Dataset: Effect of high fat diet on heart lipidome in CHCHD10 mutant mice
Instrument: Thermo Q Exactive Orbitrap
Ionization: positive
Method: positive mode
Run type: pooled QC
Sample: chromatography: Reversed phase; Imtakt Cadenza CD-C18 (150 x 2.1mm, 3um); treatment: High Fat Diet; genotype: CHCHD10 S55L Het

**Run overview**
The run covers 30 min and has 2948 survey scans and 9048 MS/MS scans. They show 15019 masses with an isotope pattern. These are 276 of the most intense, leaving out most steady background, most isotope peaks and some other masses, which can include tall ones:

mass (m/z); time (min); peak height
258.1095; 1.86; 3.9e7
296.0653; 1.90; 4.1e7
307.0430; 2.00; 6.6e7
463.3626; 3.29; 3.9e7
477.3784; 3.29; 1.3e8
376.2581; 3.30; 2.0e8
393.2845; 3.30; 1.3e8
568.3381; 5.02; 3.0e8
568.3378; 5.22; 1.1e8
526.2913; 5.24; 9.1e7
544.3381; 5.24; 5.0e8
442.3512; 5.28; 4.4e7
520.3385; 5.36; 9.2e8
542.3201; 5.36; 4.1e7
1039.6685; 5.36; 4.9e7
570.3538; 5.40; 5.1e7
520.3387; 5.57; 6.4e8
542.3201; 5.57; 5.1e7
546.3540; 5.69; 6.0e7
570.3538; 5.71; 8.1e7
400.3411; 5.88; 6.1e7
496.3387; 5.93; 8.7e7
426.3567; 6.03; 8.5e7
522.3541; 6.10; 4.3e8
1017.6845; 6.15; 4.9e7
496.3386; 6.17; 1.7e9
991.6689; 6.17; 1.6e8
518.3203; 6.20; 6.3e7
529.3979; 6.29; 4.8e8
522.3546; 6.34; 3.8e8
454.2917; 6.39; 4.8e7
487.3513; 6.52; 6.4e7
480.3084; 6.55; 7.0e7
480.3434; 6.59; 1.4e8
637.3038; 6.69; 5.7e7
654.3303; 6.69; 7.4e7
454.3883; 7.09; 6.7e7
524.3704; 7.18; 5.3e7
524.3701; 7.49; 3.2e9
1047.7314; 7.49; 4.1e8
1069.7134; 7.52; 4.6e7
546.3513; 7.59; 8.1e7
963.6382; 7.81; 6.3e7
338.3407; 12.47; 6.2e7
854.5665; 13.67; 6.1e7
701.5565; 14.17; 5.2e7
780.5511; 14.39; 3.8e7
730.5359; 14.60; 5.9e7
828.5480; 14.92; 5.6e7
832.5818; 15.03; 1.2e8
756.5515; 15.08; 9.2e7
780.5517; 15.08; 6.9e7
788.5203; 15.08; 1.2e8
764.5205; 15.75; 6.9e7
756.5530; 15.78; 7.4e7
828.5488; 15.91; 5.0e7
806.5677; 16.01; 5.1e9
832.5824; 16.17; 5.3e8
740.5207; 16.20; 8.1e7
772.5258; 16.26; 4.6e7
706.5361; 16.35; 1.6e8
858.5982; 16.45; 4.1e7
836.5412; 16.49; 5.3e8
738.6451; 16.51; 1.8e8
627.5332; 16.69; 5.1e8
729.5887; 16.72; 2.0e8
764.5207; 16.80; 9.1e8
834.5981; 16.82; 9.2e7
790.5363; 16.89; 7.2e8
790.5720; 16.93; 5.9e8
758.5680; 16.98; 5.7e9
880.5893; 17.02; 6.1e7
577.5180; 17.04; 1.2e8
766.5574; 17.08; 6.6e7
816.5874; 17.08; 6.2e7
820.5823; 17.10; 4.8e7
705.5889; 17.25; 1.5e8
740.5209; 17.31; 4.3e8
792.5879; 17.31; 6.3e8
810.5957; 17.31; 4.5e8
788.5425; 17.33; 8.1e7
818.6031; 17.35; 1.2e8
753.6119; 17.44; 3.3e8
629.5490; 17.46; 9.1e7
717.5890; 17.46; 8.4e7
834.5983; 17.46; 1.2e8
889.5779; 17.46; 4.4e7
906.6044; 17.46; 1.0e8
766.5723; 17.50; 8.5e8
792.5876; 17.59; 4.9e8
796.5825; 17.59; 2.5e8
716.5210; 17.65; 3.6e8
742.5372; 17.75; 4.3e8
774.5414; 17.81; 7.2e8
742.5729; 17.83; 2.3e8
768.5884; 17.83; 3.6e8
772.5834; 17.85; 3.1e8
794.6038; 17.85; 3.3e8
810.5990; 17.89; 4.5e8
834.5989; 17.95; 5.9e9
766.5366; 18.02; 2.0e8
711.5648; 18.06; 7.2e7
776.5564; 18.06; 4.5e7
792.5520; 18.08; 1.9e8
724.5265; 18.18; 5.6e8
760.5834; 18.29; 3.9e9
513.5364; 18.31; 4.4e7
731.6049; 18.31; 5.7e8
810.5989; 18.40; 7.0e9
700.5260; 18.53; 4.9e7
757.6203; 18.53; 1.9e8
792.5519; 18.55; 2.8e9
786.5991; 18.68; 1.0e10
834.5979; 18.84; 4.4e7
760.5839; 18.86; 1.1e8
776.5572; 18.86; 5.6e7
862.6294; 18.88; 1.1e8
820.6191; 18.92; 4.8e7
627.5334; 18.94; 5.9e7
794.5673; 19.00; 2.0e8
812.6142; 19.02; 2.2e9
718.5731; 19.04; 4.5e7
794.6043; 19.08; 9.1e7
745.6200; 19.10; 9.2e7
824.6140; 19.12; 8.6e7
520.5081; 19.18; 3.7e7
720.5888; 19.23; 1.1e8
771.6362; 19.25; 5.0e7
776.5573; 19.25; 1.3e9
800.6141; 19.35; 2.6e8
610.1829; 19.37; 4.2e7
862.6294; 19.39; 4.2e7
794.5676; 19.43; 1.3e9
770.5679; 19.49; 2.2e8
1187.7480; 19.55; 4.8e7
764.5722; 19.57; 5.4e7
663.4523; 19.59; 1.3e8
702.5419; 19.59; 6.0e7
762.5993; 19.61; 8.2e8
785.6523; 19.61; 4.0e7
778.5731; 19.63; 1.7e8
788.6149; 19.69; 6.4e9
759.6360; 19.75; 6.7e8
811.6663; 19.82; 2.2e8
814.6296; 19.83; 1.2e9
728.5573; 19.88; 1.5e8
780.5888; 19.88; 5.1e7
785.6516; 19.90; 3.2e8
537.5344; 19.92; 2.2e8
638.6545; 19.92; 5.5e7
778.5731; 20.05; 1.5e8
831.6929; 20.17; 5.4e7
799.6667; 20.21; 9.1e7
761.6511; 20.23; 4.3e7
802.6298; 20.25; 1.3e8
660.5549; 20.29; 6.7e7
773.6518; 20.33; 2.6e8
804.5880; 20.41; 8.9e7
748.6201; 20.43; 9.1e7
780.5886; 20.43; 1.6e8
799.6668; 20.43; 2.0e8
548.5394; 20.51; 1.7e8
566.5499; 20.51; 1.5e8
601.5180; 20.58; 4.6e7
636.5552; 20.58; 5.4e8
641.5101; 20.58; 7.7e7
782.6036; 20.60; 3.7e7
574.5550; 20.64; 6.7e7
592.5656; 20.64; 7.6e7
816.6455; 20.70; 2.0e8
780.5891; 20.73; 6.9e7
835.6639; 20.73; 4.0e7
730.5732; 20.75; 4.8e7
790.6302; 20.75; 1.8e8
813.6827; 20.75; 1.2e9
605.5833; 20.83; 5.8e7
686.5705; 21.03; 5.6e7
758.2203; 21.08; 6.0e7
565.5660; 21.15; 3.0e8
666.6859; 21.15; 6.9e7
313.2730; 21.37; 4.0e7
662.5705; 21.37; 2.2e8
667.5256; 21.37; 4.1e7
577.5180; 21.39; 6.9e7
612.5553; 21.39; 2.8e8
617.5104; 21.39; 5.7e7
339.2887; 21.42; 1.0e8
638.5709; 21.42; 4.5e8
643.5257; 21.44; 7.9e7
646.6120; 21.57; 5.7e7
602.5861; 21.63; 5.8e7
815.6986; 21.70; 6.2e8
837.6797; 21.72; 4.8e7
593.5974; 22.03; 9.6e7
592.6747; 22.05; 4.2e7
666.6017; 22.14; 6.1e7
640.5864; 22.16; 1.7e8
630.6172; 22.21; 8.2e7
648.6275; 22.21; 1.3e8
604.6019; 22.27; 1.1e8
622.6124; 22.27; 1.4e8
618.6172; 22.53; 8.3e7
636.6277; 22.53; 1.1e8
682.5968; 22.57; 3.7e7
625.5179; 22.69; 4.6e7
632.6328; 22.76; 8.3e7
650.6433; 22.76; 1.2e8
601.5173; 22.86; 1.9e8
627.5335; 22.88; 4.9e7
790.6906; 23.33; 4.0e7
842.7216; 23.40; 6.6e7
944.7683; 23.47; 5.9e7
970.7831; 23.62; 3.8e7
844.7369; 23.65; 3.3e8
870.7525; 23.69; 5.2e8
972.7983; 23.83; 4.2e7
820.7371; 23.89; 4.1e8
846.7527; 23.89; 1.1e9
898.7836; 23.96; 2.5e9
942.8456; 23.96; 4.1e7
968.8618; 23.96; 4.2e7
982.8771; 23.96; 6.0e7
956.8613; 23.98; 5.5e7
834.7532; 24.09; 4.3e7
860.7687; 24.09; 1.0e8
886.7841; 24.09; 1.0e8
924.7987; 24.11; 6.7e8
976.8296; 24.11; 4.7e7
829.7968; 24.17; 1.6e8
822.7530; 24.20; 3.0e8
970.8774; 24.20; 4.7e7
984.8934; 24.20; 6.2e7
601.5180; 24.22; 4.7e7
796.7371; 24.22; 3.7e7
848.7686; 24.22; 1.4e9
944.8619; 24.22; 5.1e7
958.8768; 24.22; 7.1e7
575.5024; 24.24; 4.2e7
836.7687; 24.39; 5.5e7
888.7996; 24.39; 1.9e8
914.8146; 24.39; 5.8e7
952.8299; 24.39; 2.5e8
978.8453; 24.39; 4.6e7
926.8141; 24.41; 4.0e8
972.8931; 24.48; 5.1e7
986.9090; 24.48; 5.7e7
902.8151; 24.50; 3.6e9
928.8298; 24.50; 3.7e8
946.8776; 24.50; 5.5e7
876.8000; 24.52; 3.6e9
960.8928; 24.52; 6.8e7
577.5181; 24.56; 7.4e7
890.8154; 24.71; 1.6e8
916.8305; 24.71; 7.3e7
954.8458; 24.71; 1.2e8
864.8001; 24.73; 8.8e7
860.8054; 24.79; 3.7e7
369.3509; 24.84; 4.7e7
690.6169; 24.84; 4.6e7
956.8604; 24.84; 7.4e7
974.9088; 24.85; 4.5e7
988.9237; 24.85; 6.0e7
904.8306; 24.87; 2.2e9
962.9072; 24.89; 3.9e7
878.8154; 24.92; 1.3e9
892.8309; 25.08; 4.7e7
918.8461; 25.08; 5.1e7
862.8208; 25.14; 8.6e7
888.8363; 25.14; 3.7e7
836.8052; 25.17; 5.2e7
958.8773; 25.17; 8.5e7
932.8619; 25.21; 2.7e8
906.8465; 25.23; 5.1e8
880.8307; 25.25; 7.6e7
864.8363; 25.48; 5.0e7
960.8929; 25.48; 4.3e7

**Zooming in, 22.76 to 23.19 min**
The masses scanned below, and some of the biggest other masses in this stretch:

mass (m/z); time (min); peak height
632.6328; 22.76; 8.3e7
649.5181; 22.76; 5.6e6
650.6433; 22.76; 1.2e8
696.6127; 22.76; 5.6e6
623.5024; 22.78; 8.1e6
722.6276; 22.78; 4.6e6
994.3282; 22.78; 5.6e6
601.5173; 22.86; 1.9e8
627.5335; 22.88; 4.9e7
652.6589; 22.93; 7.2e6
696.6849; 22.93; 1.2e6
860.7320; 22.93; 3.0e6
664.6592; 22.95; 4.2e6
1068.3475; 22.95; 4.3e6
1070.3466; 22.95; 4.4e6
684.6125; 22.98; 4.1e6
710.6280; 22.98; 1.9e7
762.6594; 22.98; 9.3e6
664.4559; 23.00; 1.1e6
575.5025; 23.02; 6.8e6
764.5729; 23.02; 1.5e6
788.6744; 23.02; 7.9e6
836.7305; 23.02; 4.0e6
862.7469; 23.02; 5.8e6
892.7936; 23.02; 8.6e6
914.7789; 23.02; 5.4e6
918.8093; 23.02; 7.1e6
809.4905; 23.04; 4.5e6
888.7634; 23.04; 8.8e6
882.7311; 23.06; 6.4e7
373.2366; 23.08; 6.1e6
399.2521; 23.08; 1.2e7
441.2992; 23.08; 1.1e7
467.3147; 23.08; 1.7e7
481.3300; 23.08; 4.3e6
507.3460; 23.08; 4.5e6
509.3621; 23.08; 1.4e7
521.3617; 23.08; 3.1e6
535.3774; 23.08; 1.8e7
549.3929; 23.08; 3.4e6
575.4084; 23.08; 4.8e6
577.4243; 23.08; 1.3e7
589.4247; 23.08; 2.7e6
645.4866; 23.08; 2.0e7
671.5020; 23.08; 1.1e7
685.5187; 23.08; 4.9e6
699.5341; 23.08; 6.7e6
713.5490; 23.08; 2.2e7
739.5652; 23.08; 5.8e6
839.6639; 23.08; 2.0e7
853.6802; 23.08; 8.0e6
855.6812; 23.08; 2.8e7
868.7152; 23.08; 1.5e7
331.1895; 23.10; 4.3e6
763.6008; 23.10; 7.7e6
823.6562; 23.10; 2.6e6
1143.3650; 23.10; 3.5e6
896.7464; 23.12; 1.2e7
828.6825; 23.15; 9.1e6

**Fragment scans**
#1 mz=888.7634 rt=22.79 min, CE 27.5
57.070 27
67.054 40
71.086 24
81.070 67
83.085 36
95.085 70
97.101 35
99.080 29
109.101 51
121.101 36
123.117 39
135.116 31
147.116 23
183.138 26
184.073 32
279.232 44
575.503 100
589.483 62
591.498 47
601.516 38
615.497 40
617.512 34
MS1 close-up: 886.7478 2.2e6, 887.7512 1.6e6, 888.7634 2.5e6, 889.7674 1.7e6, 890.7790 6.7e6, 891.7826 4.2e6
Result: Level 4: C55H102NO7+.
Annotated peaks: 57.070 C4H9+; 67.054 C5H7+; 71.086 C5H11+; 81.070 C6H9+; 83.085 C6H11+; 95.085 C7H11+; 97.101 C7H13+; 99.080 C6H11O+; 109.101 C8H13+; 121.101 C9H13+; 123.117 C9H15+; 135.116 C10H15+; 147.116 C11H15+; 183.138 C11H19O2+; 279.232 C18H31O2+; 575.503 C37H67O4+; 589.483 C37H65O5+; 591.498 C37H67O5+; 615.497 C39H67O5+; 617.512 C39H69O5+

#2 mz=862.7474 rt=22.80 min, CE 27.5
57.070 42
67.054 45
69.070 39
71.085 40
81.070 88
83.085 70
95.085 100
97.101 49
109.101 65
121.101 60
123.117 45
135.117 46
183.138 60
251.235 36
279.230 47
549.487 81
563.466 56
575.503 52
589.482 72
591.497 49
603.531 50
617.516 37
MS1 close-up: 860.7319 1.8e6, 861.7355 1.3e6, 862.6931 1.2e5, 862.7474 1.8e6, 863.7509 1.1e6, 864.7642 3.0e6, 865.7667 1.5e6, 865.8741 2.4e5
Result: Tentative composition C53H100NO7+.
Annotated peaks: 57.070 C4H9+; 67.054 C5H7+; 69.070 C5H9+; 71.085 C5H11+; 81.070 C6H9+; 83.085 C6H11+; 95.085 C7H11+; 97.101 C7H13+; 109.101 C8H13+; 121.101 C9H13+; 123.117 C9H15+; 135.117 C10H15+; 183.138 C11H19O2+; 549.487 C35H65O4+; 563.466 C35H63O5+; 575.503 C37H67O4+; 589.482 C37H65O5+; 591.497 C37H67O5+

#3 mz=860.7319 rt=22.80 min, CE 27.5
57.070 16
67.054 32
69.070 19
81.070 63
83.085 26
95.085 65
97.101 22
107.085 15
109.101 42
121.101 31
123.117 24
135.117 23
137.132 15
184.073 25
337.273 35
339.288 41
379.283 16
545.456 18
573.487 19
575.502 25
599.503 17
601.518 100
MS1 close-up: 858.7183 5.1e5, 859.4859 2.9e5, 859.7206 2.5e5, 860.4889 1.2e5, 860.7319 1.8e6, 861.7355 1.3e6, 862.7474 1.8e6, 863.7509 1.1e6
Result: Tentative composition C51H99NNaO7+. Another ion of the same compound would help confirm this.
Annotated peaks: 57.070 C4H9+; 67.054 C5H7+; 69.070 C5H9+; 81.070 C6H9+; 83.085 C6H11+; 95.085 C7H11+; 97.101 C7H13+; 107.085 C8H11+; 109.101 C8H13+; 121.101 C9H13+; 123.117 C9H15+; 135.117 C10H15+; 137.132 C10H17+; 337.273 C21H37O3+; 339.288 C21H39O3+; 379.283 C23H39O4+

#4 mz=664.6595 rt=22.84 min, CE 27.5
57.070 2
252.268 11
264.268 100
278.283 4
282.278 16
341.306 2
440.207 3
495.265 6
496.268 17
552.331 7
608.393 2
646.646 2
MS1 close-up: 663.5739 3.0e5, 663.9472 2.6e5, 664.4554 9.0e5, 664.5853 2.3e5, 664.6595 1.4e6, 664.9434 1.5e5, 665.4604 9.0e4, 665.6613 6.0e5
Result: C43H85NO3, [M+H]+: Cer 18:1;O2/25:0 or an isomer (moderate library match). Compound class: ceramide.
Annotated peaks: 252.268 C17H34N+; 264.268 C18H34N+; 282.278 C18H36NO+; 646.646 C43H84NO2+ loss of H2O

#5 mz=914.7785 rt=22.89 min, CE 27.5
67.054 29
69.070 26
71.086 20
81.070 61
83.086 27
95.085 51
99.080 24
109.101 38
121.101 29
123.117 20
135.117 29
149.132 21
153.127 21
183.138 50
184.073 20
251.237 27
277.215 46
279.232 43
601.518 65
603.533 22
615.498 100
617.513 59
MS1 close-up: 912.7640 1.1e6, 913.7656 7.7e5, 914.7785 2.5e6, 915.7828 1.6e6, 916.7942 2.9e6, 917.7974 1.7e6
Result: Tentative composition C57H104NO7+.
Annotated peaks: 67.054 C5H7+; 69.070 C5H9+; 71.086 C5H11+; 81.070 C6H9+; 83.086 C6H11+; 95.085 C7H11+; 99.080 C6H11O+; 109.101 C8H13+; 121.101 C9H13+; 123.117 C9H15+; 135.117 C10H15+; 149.132 C11H17+; 153.127 C10H17O+; 183.138 C11H19O2+; 251.237 C17H31O+; 277.215 C18H29O2+; 279.232 C18H31O2+; 601.518 C39H69O4+; 603.533 C39H71O4+; 615.498 C39H67O5+; 617.513 C39H69O5+

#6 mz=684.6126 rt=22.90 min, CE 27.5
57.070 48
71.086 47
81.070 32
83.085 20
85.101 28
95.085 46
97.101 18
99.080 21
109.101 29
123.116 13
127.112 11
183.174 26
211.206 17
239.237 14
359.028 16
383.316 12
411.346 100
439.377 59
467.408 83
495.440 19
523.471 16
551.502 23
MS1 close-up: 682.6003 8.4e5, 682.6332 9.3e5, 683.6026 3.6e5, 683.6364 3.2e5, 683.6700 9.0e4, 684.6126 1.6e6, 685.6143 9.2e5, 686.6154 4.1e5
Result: Lipid: TG 38:0 (C41H78O6, [M+NH4]+).
Annotated peaks: 57.070 C4H9+; 71.086 C5H11+; 81.070 C6H9+; 83.085 C6H11+; 85.101 C6H13+; 95.085 C7H11+; 97.101 C7H13+; 99.080 C6H11O+; 109.101 C8H13+; 123.116 C9H15+; 127.112 C8H15O+; 183.174 C12H23O+; 211.206 C14H27O+; 239.237 C16H31O+; 383.316 C23H43O4+; 411.346 C25H47O4+; 439.377 C27H51O4+; 467.408 C29H55O4+; 495.440 C31H59O4+; 523.471 C33H63O4+; 551.502 C35H67O4+

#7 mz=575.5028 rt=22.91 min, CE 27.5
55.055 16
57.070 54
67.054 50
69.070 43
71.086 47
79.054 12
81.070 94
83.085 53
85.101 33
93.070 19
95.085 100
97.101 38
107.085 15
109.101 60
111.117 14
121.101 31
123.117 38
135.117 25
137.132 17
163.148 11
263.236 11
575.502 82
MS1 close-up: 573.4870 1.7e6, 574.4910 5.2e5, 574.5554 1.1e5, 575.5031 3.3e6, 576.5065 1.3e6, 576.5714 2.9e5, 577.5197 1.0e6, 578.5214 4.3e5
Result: Ion formula C37H67O4+; adduct and structure open. Class: Glycerolipids.
Annotated peaks: 55.055 C4H7+; 57.070 C4H9+; 67.054 C5H7+; 69.070 C5H9+; 71.086 C5H11+; 79.054 C6H7+; 81.070 C6H9+; 83.085 C6H11+; 85.101 C6H13+; 93.070 C7H9+; 95.085 C7H11+; 97.101 C7H13+; 107.085 C8H11+; 109.101 C8H13+; 111.117 C8H15+; 121.101 C9H13+; 123.117 C9H15+; 135.117 C10H15+; 137.132 C10H17+; 163.148 C12H19+; 263.236 C18H31O+; 575.502 C37H67O4+ precursor

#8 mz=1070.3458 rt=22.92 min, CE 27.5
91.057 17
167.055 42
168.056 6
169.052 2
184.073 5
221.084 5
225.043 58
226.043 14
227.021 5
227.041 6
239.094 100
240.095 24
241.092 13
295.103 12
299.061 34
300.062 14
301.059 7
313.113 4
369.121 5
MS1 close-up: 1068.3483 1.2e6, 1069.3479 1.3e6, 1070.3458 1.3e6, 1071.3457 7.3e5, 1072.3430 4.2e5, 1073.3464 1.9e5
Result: Reads as siloxane background ion.

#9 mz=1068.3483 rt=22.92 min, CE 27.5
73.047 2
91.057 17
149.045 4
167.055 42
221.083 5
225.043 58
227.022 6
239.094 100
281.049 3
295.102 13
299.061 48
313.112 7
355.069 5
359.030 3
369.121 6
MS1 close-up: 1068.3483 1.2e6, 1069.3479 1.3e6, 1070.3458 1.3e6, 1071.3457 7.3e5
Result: Reads as siloxane background ion.

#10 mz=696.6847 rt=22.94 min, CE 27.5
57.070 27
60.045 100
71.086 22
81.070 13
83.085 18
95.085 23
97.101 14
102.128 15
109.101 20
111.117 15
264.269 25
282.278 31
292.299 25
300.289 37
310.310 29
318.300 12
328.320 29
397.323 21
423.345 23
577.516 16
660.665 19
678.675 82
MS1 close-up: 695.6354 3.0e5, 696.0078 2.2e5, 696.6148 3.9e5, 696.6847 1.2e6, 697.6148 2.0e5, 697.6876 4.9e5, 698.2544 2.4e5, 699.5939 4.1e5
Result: Ion C44H90NO4+, likely [M+H]+ of C44H89NO4; structure open. Class: Sphingolipids.
Annotated peaks: 57.070 C4H9+; 60.045 C2H6NO+; 71.086 C5H11+; 81.070 C6H9+; 83.085 C6H11+; 95.085 C7H11+; 97.101 C7H13+; 102.128 C6H16N+; 109.101 C8H13+; 111.117 C8H15+; 264.269 C18H34N+; 282.278 C18H36NO+; 292.299 C20H38N+; 300.289 C18H38NO2+; 310.310 C20H40NO+; 318.300 C18H40NO3+; 328.320 C20H42NO2+; 660.665 C44H86NO2+ loss of 2 H2O; 678.675 C44H88NO3+ loss of H2O

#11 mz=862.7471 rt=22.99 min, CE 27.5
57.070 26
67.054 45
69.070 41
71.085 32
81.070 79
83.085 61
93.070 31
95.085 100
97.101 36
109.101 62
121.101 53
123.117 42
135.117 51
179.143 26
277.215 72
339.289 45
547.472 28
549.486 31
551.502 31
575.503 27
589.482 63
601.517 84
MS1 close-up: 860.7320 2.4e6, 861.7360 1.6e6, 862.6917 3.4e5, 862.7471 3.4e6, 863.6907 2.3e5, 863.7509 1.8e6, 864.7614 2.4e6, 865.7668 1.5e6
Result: Ion formula C53H100NO7+; adduct and structure open. Class: Glycerolipids.
Annotated peaks: 57.070 C4H9+; 67.054 C5H7+; 69.070 C5H9+; 71.085 C5H11+; 81.070 C6H9+; 83.085 C6H11+; 93.070 C7H9+; 95.085 C7H11+; 97.101 C7H13+; 109.101 C8H13+; 121.101 C9H13+; 123.117 C9H15+; 135.117 C10H15+; 179.143 C12H19O+; 277.215 C18H29O2+; 339.289 C21H39O3+; 547.472 C35H63O4+; 549.486 C35H65O4+; 551.502 C35H67O4+; 575.503 C37H67O4+; 589.482 C37H65O5+; 601.517 C39H69O4+

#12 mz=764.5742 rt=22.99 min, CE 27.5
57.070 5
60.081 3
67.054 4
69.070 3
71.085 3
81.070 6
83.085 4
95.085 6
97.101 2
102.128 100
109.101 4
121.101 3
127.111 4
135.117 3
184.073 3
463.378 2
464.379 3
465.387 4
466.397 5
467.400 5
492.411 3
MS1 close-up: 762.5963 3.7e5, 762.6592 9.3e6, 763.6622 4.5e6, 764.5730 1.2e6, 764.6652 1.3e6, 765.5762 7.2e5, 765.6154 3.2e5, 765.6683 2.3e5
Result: Low-mass fragments fit 102.128 C6H16N+, 95.085 C7H11+, 81.070 C6H9+. The spectrum may be mixed.

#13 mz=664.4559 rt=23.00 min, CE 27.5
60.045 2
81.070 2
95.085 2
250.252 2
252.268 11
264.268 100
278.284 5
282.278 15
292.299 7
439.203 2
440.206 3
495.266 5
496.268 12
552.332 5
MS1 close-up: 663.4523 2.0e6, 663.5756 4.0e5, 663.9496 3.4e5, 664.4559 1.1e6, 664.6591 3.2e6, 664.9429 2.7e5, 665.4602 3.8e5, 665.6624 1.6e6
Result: Ion formula C42H64O4P+; adduct and structure open. The selected precursor is its M+1 isotope peak. The spectrum may be mixed.

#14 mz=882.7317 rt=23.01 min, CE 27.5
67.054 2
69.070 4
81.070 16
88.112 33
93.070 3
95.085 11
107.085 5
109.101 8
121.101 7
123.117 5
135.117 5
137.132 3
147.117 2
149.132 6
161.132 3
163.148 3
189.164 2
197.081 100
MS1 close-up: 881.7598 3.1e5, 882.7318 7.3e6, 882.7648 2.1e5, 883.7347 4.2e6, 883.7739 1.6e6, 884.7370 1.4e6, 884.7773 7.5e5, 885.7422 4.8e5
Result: Ion formula C59H96NO4+; adduct and structure open.
Annotated peaks: 69.070 C5H9+; 81.070 C6H9+; 95.085 C7H11+; 107.085 C8H11+; 109.101 C8H13+; 121.101 C9H13+; 123.117 C9H15+; 135.117 C10H15+; 149.132 C11H17+; 197.081 C10H13O4+

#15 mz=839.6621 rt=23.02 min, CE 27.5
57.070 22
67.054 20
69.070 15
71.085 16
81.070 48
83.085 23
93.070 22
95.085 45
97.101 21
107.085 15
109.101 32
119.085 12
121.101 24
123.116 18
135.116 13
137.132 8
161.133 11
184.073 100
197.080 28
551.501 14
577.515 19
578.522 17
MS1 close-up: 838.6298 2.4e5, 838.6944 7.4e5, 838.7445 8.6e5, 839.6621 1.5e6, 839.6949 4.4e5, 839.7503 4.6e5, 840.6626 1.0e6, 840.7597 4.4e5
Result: Low-mass fragments fit 161.133 C12H17+, 137.132 C10H17+, 135.116 C10H15+, 123.116 C9H15+, 121.101 C9H13+, 119.085 C9H11+, 109.101 C8H13+, 107.085 C8H11+, 97.101 C7H13+, 95.085 C7H11+, 93.070 C7H9+, 83.085 C6H11+, 81.070 C6H9+, 71.085 C5H11+, 69.070 C5H9+, 67.054 C5H7+, 57.070 C4H9+.

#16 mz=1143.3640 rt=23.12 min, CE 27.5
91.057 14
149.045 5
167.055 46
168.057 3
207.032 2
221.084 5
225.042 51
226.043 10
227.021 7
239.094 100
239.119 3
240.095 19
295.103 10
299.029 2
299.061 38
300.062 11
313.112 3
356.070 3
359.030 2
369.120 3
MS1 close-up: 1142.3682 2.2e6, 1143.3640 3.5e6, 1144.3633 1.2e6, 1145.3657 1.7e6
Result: Reads as siloxane background ion.

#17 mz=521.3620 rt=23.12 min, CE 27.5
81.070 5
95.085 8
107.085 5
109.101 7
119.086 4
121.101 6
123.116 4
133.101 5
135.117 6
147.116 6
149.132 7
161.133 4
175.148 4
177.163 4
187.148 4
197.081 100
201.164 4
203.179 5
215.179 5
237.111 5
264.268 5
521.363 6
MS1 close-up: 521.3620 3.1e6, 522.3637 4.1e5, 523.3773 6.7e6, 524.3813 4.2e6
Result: Formula candidates: C34H49O4+ 0.83. Assuming C34H49O4+: peaks explained: 237.111 C13H17O4+, 215.179 C16H23+, 203.179 C15H23+, 201.164 C15H21+, 197.081 C10H13O4+, 177.163 C13H21+, 175.148 C13H19+, 149.132 C11H17+, 147.116 C11H15+, 135.117 C10H15+, 133.101 C10H13+, 123.116 C9H15+, 121.101 C9H13+, 119.086 C9H11+, 109.101 C8H13+, 107.085 C8H11+, 95.085 C7H11+, 81.070 C6H9+.

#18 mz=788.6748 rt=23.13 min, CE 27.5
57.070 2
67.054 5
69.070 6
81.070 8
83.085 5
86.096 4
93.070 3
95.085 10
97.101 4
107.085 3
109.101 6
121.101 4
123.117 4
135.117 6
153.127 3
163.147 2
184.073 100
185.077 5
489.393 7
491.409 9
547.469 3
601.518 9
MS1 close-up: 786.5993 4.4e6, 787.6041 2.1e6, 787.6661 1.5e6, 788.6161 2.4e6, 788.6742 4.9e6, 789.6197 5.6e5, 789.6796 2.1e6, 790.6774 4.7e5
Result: Low-mass fragments fit 135.117 C10H15+, 109.101 C8H13+, 95.085 C7H11+, 81.070 C6H9+, 69.070 C5H9+.

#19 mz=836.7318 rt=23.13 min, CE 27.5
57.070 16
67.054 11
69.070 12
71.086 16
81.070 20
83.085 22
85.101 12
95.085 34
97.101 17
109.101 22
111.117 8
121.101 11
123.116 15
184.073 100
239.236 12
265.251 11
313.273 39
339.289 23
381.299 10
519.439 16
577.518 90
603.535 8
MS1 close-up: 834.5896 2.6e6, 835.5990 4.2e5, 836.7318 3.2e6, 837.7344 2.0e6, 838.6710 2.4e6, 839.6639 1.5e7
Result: Low-mass fragments fit 123.116 C9H15+, 121.101 C9H13+, 111.117 C8H15+, 109.101 C8H13+, 97.101 C7H13+, 95.085 C7H11+, 85.101 C6H13+, 83.085 C6H11+, 81.070 C6H9+, 71.086 C5H11+, 69.070 C5H9+, 67.054 C5H7+, 57.070 C4H9+.

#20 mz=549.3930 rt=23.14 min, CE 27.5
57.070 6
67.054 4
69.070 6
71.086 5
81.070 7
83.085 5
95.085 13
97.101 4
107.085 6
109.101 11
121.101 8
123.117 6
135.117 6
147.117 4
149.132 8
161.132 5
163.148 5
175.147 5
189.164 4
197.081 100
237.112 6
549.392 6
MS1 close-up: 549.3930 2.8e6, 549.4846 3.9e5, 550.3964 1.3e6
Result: Formula candidates: C36H53O4+ 0.87; C28H57N2O6S+ 0.09. Assuming C36H53O4+: assigned product ions: 237.112 C13H17O4+, 197.081 C10H13O4+, 175.147 C13H19+, 163.148 C12H19+, 161.132 C12H17+, 149.132 C11H17+, 135.117 C10H15+, 123.117 C9H15+, 121.101 C9H13+, 109.101 C8H13+, 107.085 C8H11+, 95.085 C7H11+, 83.085 C6H11+, 81.070 C6H9+, 71.086 C5H11+, 69.070 C5H9+, 67.054 C5H7+, 57.070 C4H9+.

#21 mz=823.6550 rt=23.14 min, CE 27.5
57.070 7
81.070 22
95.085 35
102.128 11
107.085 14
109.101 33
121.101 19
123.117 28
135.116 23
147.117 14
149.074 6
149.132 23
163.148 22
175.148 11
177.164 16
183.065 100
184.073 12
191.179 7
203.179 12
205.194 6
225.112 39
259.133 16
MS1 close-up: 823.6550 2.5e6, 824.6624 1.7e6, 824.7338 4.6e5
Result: Low-mass fragments fit 163.148 C12H19+, 149.132 C11H17+, 147.117 C11H15+, 135.116 C10H15+, 123.117 C9H15+, 121.101 C9H13+, 109.101 C8H13+, 107.085 C8H11+, 102.128 C6H16N+, 95.085 C7H11+, 81.070 C6H9+, 57.070 C4H9+.

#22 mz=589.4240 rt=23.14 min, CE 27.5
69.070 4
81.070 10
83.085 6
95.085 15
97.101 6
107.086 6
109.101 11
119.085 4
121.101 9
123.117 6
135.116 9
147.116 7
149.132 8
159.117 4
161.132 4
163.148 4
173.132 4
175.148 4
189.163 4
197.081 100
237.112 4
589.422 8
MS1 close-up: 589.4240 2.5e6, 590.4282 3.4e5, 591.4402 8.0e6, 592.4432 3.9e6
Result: Formula candidates: C39H57O4+ 0.85. Assuming C39H57O4+: peaks explained: 237.112 C13H17O4+, 197.081 C10H13O4+, 175.148 C13H19+, 173.132 C13H17+, 149.132 C11H17+, 147.116 C11H15+, 135.116 C10H15+, 123.117 C9H15+, 121.101 C9H13+, 119.085 C9H11+, 109.101 C8H13+, 107.086 C8H11+, 97.101 C7H13+, 95.085 C7H11+, 83.085 C6H11+, 81.070 C6H9+.

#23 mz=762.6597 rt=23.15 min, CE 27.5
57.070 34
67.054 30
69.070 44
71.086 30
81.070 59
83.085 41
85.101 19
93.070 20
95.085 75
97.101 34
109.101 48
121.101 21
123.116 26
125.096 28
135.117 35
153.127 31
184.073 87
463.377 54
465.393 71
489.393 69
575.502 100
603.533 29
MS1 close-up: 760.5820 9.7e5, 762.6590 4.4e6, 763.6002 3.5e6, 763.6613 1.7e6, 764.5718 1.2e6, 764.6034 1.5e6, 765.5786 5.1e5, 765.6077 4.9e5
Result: triacylglycerol; TG 44:3; C47H84O6; [M+NH4]+.
Annotated peaks: 57.070 C4H9+; 67.054 C5H7+; 69.070 C5H9+; 71.086 C5H11+; 81.070 C6H9+; 83.085 C6H11+; 85.101 C6H13+; 93.070 C7H9+; 95.085 C7H11+; 97.101 C7H13+; 109.101 C8H13+; 121.101 C9H13+; 123.116 C9H15+; 125.096 C8H13O+; 135.117 C10H15+; 153.127 C10H17O+; 463.377 C29H51O4+; 465.393 C29H53O4+; 489.393 C31H53O4+; 575.502 C37H67O4+; 603.533 C39H71O4+

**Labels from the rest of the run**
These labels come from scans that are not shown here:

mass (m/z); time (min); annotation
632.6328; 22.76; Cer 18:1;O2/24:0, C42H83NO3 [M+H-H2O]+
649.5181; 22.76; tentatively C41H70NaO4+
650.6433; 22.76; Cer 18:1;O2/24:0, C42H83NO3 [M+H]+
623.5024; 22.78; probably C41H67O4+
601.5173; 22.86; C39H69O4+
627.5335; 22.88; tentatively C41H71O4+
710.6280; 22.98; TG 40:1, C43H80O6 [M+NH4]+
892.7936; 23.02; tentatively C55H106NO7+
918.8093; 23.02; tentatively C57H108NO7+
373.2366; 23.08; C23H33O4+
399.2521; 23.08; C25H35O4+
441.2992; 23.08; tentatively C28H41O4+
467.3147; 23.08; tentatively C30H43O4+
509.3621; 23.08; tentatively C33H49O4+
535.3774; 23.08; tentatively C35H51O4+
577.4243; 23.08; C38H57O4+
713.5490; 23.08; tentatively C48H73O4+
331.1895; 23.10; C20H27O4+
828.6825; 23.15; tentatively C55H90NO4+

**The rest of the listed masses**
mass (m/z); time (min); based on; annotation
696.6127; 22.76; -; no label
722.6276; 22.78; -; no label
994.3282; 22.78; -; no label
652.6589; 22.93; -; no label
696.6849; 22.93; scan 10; probably C44H89NO4 [M+H]+
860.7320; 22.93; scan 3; tentatively C51H99NNaO7+
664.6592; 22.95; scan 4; tentatively Cer 18:1;O2/25:0 or an isomer, C43H85NO3 [M+H]+
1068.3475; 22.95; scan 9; probably a siloxane background ion
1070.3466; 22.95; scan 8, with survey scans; probably an isotope peak of 1068.3475
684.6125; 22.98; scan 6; TG 38:0, C41H78O6 [M+NH4]+
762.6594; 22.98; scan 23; TG 44:3, C47H84O6 [M+NH4]+
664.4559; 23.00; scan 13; perhaps an isotope peak of C42H64O4P+
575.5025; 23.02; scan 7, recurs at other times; C37H67O4+ (perhaps background, or a peak's tail)
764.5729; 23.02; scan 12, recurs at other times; no label (perhaps background, or a peak's tail)
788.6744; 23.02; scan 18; no label
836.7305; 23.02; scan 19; no label
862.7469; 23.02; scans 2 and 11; tentatively C53H100NO7+
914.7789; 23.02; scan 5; tentatively C57H104NO7+
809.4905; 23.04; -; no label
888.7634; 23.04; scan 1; C55H102NO7+
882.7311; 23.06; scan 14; C59H96NO4+
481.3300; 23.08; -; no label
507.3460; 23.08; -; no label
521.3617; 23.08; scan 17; no label
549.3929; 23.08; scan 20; no label
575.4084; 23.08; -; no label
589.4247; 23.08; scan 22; no label
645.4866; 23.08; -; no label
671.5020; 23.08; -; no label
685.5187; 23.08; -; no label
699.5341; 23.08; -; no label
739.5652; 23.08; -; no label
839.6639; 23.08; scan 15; no label
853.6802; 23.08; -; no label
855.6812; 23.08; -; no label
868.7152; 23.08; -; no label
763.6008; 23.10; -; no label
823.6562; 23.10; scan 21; no label
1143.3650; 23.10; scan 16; probably a siloxane background ion
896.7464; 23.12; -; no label